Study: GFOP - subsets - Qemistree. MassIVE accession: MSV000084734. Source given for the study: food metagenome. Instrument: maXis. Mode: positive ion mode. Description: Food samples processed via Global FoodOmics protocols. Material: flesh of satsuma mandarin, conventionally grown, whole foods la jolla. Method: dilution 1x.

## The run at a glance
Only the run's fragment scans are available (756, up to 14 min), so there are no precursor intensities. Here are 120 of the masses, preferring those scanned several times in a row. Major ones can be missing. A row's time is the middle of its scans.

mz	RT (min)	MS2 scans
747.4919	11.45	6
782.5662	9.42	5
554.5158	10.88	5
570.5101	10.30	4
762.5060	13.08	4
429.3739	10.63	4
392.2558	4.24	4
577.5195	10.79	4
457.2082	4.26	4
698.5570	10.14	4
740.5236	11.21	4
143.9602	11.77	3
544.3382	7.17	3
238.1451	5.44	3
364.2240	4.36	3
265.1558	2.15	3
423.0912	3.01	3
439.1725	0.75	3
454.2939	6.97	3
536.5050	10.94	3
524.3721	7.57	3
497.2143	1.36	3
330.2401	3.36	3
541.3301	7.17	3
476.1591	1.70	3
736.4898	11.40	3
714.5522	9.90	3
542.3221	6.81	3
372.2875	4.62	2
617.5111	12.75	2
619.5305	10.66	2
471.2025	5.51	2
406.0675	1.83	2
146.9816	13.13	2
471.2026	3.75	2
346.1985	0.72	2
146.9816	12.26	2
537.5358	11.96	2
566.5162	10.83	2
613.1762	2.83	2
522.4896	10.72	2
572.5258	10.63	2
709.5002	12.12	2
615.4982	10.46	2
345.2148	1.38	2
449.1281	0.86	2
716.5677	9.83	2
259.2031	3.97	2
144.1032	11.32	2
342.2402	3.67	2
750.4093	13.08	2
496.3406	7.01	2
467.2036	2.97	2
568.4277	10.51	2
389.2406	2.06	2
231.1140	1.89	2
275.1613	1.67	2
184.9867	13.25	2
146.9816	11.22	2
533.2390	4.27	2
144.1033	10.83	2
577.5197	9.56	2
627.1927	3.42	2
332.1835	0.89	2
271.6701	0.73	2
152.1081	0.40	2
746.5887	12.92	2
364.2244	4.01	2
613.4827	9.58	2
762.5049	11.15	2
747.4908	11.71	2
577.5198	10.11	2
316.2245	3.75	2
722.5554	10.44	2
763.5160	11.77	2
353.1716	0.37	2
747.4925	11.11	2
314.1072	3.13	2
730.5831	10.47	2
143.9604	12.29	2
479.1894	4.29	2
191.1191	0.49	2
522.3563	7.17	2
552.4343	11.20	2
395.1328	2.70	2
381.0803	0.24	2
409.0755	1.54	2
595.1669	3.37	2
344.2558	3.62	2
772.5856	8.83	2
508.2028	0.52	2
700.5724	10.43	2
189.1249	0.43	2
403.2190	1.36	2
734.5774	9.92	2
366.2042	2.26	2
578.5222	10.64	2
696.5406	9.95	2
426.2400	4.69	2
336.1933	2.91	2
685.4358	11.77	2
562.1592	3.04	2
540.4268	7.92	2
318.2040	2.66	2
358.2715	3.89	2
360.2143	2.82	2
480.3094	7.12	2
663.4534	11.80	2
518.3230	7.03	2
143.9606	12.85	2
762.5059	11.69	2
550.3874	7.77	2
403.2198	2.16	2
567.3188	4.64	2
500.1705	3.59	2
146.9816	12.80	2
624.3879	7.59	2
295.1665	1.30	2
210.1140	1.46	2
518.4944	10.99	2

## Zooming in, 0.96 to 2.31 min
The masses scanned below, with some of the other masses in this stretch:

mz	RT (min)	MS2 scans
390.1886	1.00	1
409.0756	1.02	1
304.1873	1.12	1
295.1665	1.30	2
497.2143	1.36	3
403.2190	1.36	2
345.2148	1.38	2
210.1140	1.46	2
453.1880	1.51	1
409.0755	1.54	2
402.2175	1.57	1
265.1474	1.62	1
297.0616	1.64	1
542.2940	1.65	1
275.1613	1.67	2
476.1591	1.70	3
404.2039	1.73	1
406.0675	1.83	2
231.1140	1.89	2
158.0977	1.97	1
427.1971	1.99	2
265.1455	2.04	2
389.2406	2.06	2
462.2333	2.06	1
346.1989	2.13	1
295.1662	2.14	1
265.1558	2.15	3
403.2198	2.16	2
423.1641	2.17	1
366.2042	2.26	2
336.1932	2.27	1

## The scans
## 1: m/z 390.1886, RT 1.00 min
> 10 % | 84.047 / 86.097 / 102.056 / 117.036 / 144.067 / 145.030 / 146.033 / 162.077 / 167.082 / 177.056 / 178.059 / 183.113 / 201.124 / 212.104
Fragments with one fitting formula: 102.056 C4H8NO2+, 86.097 C5H12N+. No formula scored well. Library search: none.

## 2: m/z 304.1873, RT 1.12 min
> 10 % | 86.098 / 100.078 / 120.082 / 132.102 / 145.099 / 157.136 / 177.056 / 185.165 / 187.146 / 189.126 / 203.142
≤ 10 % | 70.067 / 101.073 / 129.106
Ion C13H26N3O5+, likely [M+H]+ of C13H25N3O5; structure open. A better scan would help confirm this.
Possible structures for C13H25N3O5 [M+H]+ (probability):
Thr-Ala-Leu, CC(C)CC(NC(=O)C(C)NC(=O)C(N)C(C)O)C(=O)O, p=8%
Thr-Ala-Ile, CCC(C)C(NC(=O)C(C)NC(=O)C(N)C(C)O)C(=O)O, p=8%
not listed, p=84%
Assigned peaks:
203.142 C9H19N2O3+
189.126 C8H17N2O3+
187.146 C9H19N2O2+
185.165 C10H21N2O+
157.136 C8H17N2O+
145.099 C6H13N2O2+
132.102 C6H14NO2+
120.082 C8H10N+
101.073 C4H9N2O+
86.098 C5H12N+

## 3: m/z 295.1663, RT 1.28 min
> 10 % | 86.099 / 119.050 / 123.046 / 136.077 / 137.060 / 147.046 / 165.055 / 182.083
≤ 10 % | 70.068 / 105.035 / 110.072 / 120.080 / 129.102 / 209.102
[M+H]+ of C15H22N2O4; a weak lead is H-Leu-Tyr-OH, CC(C)CC(N)C(=O)NC(Cc1ccc(O)cc1)C(=O)O or something close to it. Likely class: Carboxylic acids and derivatives.
Assigned peaks:
182.083 C9H12NO3+
165.055 C9H9O3+
147.046 C9H7O2+
137.060 C8H9O2+
136.077 C8H10NO+
129.102 C6H13N2O+
123.046 C7H7O2+
119.050 C8H7O+
105.035 C7H5O+
86.099 C5H12N+

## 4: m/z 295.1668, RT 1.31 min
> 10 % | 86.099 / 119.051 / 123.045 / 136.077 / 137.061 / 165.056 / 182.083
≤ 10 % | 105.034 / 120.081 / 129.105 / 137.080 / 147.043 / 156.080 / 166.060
[M+H]+ of C15H22N2O4; a weak lead is H-Leu-Tyr-OH, CC(C)CC(N)C(=O)NC(Cc1ccc(O)cc1)C(=O)O or something close to it. Likely class: Carboxylic acids and derivatives.
Assigned peaks:
182.083 C9H12NO3+
165.056 C9H9O3+
137.061 C8H9O2+
136.077 C8H10NO+
123.045 C7H7O2+
120.081 C8H10N+
119.051 C8H7O+
105.034 C7H5O+

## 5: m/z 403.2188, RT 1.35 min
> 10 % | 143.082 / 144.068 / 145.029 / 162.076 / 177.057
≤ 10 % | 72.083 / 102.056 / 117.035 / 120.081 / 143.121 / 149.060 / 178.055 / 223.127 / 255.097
Fragments with one fitting formula: 143.121 C7H15N2O+, 102.056 C4H8NO2+. No formula scored well. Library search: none.

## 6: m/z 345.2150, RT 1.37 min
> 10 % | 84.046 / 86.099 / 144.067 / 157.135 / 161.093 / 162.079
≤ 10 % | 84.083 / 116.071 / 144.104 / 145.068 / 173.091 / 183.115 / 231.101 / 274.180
Ion C15H29N4O5+, likely [M+H]+ of C15H28N4O5; structure open. Likely class: Polypeptides.
Assigned peaks:
274.180 C12H24N3O4+ loss of C3H5NO
231.101 C9H15N2O5+
183.115 C9H15N2O2+
162.079 C6H12NO4+
161.093 C6H13N2O3+
157.135 C8H17N2O+
144.104 C7H14NO2+
144.067 C6H10NO3+
116.071 C5H10NO2+
84.046 C4H6NO+

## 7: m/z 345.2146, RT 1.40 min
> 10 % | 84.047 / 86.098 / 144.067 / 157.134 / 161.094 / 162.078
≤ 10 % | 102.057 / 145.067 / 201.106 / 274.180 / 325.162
Ion C15H29N4O5+, likely [M+H]+ of C15H28N4O5; structure open. Likely class: Polypeptides.
Assigned peaks:
274.180 C12H24N3O4+ loss of C3H5NO
162.078 C6H12NO4+
161.094 C6H13N2O3+
157.134 C8H17N2O+
144.067 C6H10NO3+
86.098 C5H12N+

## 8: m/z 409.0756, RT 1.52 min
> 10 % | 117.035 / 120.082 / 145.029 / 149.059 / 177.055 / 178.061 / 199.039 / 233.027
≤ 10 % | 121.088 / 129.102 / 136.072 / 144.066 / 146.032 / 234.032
Fragments with one fitting formula: 120.082 C8H10N+. Tentative formulas, best first: C14H21N2O8S2+ 0.11. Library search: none.

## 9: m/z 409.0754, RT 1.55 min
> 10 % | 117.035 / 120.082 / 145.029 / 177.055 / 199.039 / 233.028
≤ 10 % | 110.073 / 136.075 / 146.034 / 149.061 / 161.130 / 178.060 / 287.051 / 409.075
Fragments with one fitting formula: 120.082 C8H10N+. Tentative formulas, best first: C14H21N2O8S2+ 0.10. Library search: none.

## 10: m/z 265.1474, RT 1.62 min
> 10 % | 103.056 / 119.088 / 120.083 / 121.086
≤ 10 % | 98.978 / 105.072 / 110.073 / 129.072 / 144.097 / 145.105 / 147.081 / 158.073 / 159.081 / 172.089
Losses from the precursor: C6H10O4 to 119.088. Fragments with one fitting formula: 129.072 C10H9+. No formula scored well. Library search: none.

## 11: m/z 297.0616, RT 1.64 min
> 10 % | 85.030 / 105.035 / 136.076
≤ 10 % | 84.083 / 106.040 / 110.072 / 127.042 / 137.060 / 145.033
Fragments with one fitting formula: 85.030 C4H5O2+, 84.083 C5H10N+. No formula scored well. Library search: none.

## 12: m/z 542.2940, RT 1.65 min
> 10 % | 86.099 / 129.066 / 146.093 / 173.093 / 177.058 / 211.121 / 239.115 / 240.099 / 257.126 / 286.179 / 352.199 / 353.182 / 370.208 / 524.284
Losses from the precursor: H2O to 524.284. Fragments with one fitting formula: 86.099 C5H12N+. No formula scored well. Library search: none.

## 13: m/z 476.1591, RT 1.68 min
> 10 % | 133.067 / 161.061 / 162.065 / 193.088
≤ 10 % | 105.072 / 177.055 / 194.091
Ion formula probably C20H30NO10S+.
Assigned peaks:
193.088 C11H13O3+
161.061 C10H9O2+
133.067 C9H9O+
105.072 C8H9+

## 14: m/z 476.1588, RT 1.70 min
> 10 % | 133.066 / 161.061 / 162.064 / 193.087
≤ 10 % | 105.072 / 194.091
Ion formula probably C20H30NO10S+.
Assigned peaks:
193.087 C11H13O3+
161.061 C10H9O2+
133.066 C9H9O+
105.072 C8H9+

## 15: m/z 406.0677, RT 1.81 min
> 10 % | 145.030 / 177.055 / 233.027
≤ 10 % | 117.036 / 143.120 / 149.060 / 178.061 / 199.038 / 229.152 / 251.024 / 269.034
Tentative formulas, best first: C15H15F3N3O5S+ 0.08. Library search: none.

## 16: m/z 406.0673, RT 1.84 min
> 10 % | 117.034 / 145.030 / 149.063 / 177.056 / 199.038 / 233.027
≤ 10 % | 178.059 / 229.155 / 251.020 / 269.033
Tentative formulas, best first: C15H15F3N3O5S+ 0.08. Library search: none.

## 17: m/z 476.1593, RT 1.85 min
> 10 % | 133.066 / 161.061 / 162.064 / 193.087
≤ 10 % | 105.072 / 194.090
Ion formula probably C20H30NO10S+.
Assigned peaks:
193.087 C11H13O3+
161.061 C10H9O2+
133.066 C9H9O+
105.072 C8H9+

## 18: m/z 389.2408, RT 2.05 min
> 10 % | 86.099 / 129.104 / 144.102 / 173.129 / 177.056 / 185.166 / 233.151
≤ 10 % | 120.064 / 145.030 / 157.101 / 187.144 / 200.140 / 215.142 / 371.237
Ion C17H33N4O6+, likely [M+H]+ of C17H32N4O6; structure open. Likely class: Polypeptides. A better scan would help confirm this.
Assigned peaks:
233.151 C10H21N2O4+
215.142 C10H19N2O3+
200.140 C9H18N3O2+
187.144 C9H19N2O2+
185.166 C10H21N2O+
177.056 C10H9O3+
173.129 C8H17N2O2+
145.030 C9H5O2+
129.104 C6H13N2O+

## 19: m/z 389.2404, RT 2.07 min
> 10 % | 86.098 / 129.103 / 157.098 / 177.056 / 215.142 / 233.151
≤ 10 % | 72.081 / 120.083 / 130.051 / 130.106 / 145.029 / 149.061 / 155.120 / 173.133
Ion C17H33N4O6+, likely [M+H]+ of C17H32N4O6; structure open. Likely class: Polypeptides.
Assigned peaks:
233.151 C10H21N2O4+
215.142 C10H19N2O3+
177.056 C10H9O3+
173.133 C13H17+
157.098 C7H13N2O2+
155.120 C8H15N2O+
149.061 C9H9O2+
145.029 C9H5O2+
130.051 C5H8NO3+
129.103 C6H13N2O+
120.083 C8H10N+
86.098 C5H12N+
72.081 C4H10N+

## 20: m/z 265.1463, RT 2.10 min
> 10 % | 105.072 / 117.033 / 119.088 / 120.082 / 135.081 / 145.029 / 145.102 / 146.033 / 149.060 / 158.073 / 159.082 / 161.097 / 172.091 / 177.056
Losses from the precursor: C6H10O4 to 119.088. Fragments with one fitting formula: 120.082 C8H10N+, 105.072 C8H9+. Tentative formulas, best first: C15H21O4+ 0.36. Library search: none.

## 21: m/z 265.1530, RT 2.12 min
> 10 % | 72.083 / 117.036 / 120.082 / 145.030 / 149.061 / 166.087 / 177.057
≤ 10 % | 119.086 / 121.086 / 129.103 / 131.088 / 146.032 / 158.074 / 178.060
Ion formula probably C14H21N2O3+. A better scan would help confirm this.
Assigned peaks:
177.057 C10H9O3+ loss of C4H12N2
166.087 C9H12NO2+ loss of C5H9NO
149.061 C9H9O2+
145.030 C9H5O2+
131.088 C10H11+
129.103 C6H13N2O+
120.082 C8H10N+
119.086 C9H11+
117.036 C8H5O+
72.083 C4H10N+

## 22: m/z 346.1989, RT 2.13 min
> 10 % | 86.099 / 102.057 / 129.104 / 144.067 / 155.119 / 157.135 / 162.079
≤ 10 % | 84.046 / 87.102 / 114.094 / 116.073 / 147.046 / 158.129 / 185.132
Ion C15H28N3O6+, likely [M+H]+ of C15H27N3O6; structure open. Likely class: Carboxylic acids and derivatives. A better scan would help confirm this.
Assigned peaks:
158.129 C7H16N3O+
157.135 C8H17N2O+
155.119 C8H15N2O+
147.046 C9H7O2+
144.067 C6H10NO3+
129.104 C6H13N2O+
116.073 C5H10NO2+
102.057 C4H8NO2+
84.046 C4H6NO+

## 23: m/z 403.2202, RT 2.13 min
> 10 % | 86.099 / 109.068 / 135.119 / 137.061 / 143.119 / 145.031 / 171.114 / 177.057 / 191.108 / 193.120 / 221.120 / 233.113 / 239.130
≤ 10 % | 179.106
Fragments with one fitting formula: 135.119 C10H15+, 86.099 C5H12N+. Tentative formulas, best first: C17H31N4O7+ 0.08. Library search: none.

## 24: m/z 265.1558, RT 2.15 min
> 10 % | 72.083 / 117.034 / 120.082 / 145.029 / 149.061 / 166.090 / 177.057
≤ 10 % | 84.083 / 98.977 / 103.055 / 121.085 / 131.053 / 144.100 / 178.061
Ion C14H21N2O3+, likely [M+H]+ of C14H20N2O3; structure open.
Possible structures for C14H20N2O3 [M+H]+ (probability):
Valylphenylalanine, CC(C)C(N)C(=O)NC(Cc1ccccc1)C(=O)O, p=28%
Feruloylputrescine, COc1cc(C=CC(=O)NCCCCN)ccc1O, p=11%
not listed, p=61%
Assigned peaks:
177.057 C10H9O3+ loss of C4H12N2
149.061 C9H9O2+
145.029 C9H5O2+
120.082 C8H10N+
117.034 C8H5O+
103.055 C8H7+
84.083 C5H10N+
72.083 C4H10N+

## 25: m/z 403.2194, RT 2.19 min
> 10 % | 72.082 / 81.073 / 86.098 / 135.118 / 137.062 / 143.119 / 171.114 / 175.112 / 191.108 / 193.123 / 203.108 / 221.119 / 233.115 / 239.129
Fragments with one fitting formula: 86.098 C5H12N+, 72.082 C4H10N+. No formula scored well. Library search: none.

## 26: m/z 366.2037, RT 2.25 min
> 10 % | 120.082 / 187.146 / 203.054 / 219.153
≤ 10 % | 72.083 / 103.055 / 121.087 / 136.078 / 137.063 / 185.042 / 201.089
[M+H]+ of C18H27N3O5; a weak lead is Thr-Phe-Val, CC(C)C(NC(=O)C(Cc1ccccc1)NC(=O)C(N)C(C)O)C(=O)O or something close to it.
Assigned peaks:
219.153 C13H19N2O+
201.089 C8H13N2O4+
187.146 C9H19N2O2+
136.078 C8H10NO+
120.082 C8H10N+
103.055 C8H7+
72.083 C4H10N+

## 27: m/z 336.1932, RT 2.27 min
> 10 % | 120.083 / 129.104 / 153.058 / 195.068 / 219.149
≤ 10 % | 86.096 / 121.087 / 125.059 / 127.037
Ion C17H26N3O4+, likely [M+H]+ of C17H25N3O4; structure open.
Possible structures for C17H25N3O4 [M+H]+ (probability):
Phe-Leu-Gly, CC(C)CC(NC(=O)C(N)Cc1ccccc1)C(=O)NCC(=O)O, p=11%
Phe-Ile-Gly, CCC(C)C(NC(=O)C(N)Cc1ccccc1)C(=O)NCC(=O)O, p=10%
not listed, p=79%
Assigned peaks:
219.149 C13H19N2O+
195.068 C10H11O4+
129.104 C6H13N2O+
120.083 C8H10N+
86.096 C5H12N+

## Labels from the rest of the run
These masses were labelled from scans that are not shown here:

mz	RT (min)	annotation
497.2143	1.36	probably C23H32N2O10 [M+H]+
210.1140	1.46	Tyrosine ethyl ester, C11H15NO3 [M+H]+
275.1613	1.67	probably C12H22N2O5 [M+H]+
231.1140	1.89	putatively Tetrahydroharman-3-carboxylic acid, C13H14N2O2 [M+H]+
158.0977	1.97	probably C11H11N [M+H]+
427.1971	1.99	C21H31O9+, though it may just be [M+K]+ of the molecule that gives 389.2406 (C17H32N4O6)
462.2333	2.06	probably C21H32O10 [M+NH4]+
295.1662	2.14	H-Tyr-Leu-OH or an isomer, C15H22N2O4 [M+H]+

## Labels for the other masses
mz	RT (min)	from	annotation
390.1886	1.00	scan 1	unassigned
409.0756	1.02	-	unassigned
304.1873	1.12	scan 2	probably C13H25N3O5 [M+H]+
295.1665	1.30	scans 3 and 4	tentatively H-Leu-Tyr-OH or an isomer, C15H22N2O4 [M+H]+
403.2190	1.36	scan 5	unassigned
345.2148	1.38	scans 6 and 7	probably C15H28N4O5 [M+H]+
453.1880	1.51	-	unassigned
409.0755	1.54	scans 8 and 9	unassigned
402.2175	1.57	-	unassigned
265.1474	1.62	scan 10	unassigned
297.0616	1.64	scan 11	unassigned
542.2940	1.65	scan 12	unassigned
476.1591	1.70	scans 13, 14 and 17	tentatively C20H30NO10S+
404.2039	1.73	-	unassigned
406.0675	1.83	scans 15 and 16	unassigned
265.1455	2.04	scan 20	unassigned
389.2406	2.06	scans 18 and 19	probably C17H32N4O6 [M+H]+
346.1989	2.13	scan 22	probably C15H27N3O6 [M+H]+
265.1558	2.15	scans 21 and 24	probably C14H20N2O3 [M+H]+
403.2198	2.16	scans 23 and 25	unassigned
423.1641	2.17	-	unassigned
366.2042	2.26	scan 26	tentatively Thr-Phe-Val or an isomer, C18H27N3O5 [M+H]+
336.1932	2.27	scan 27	probably C17H25N3O4 [M+H]+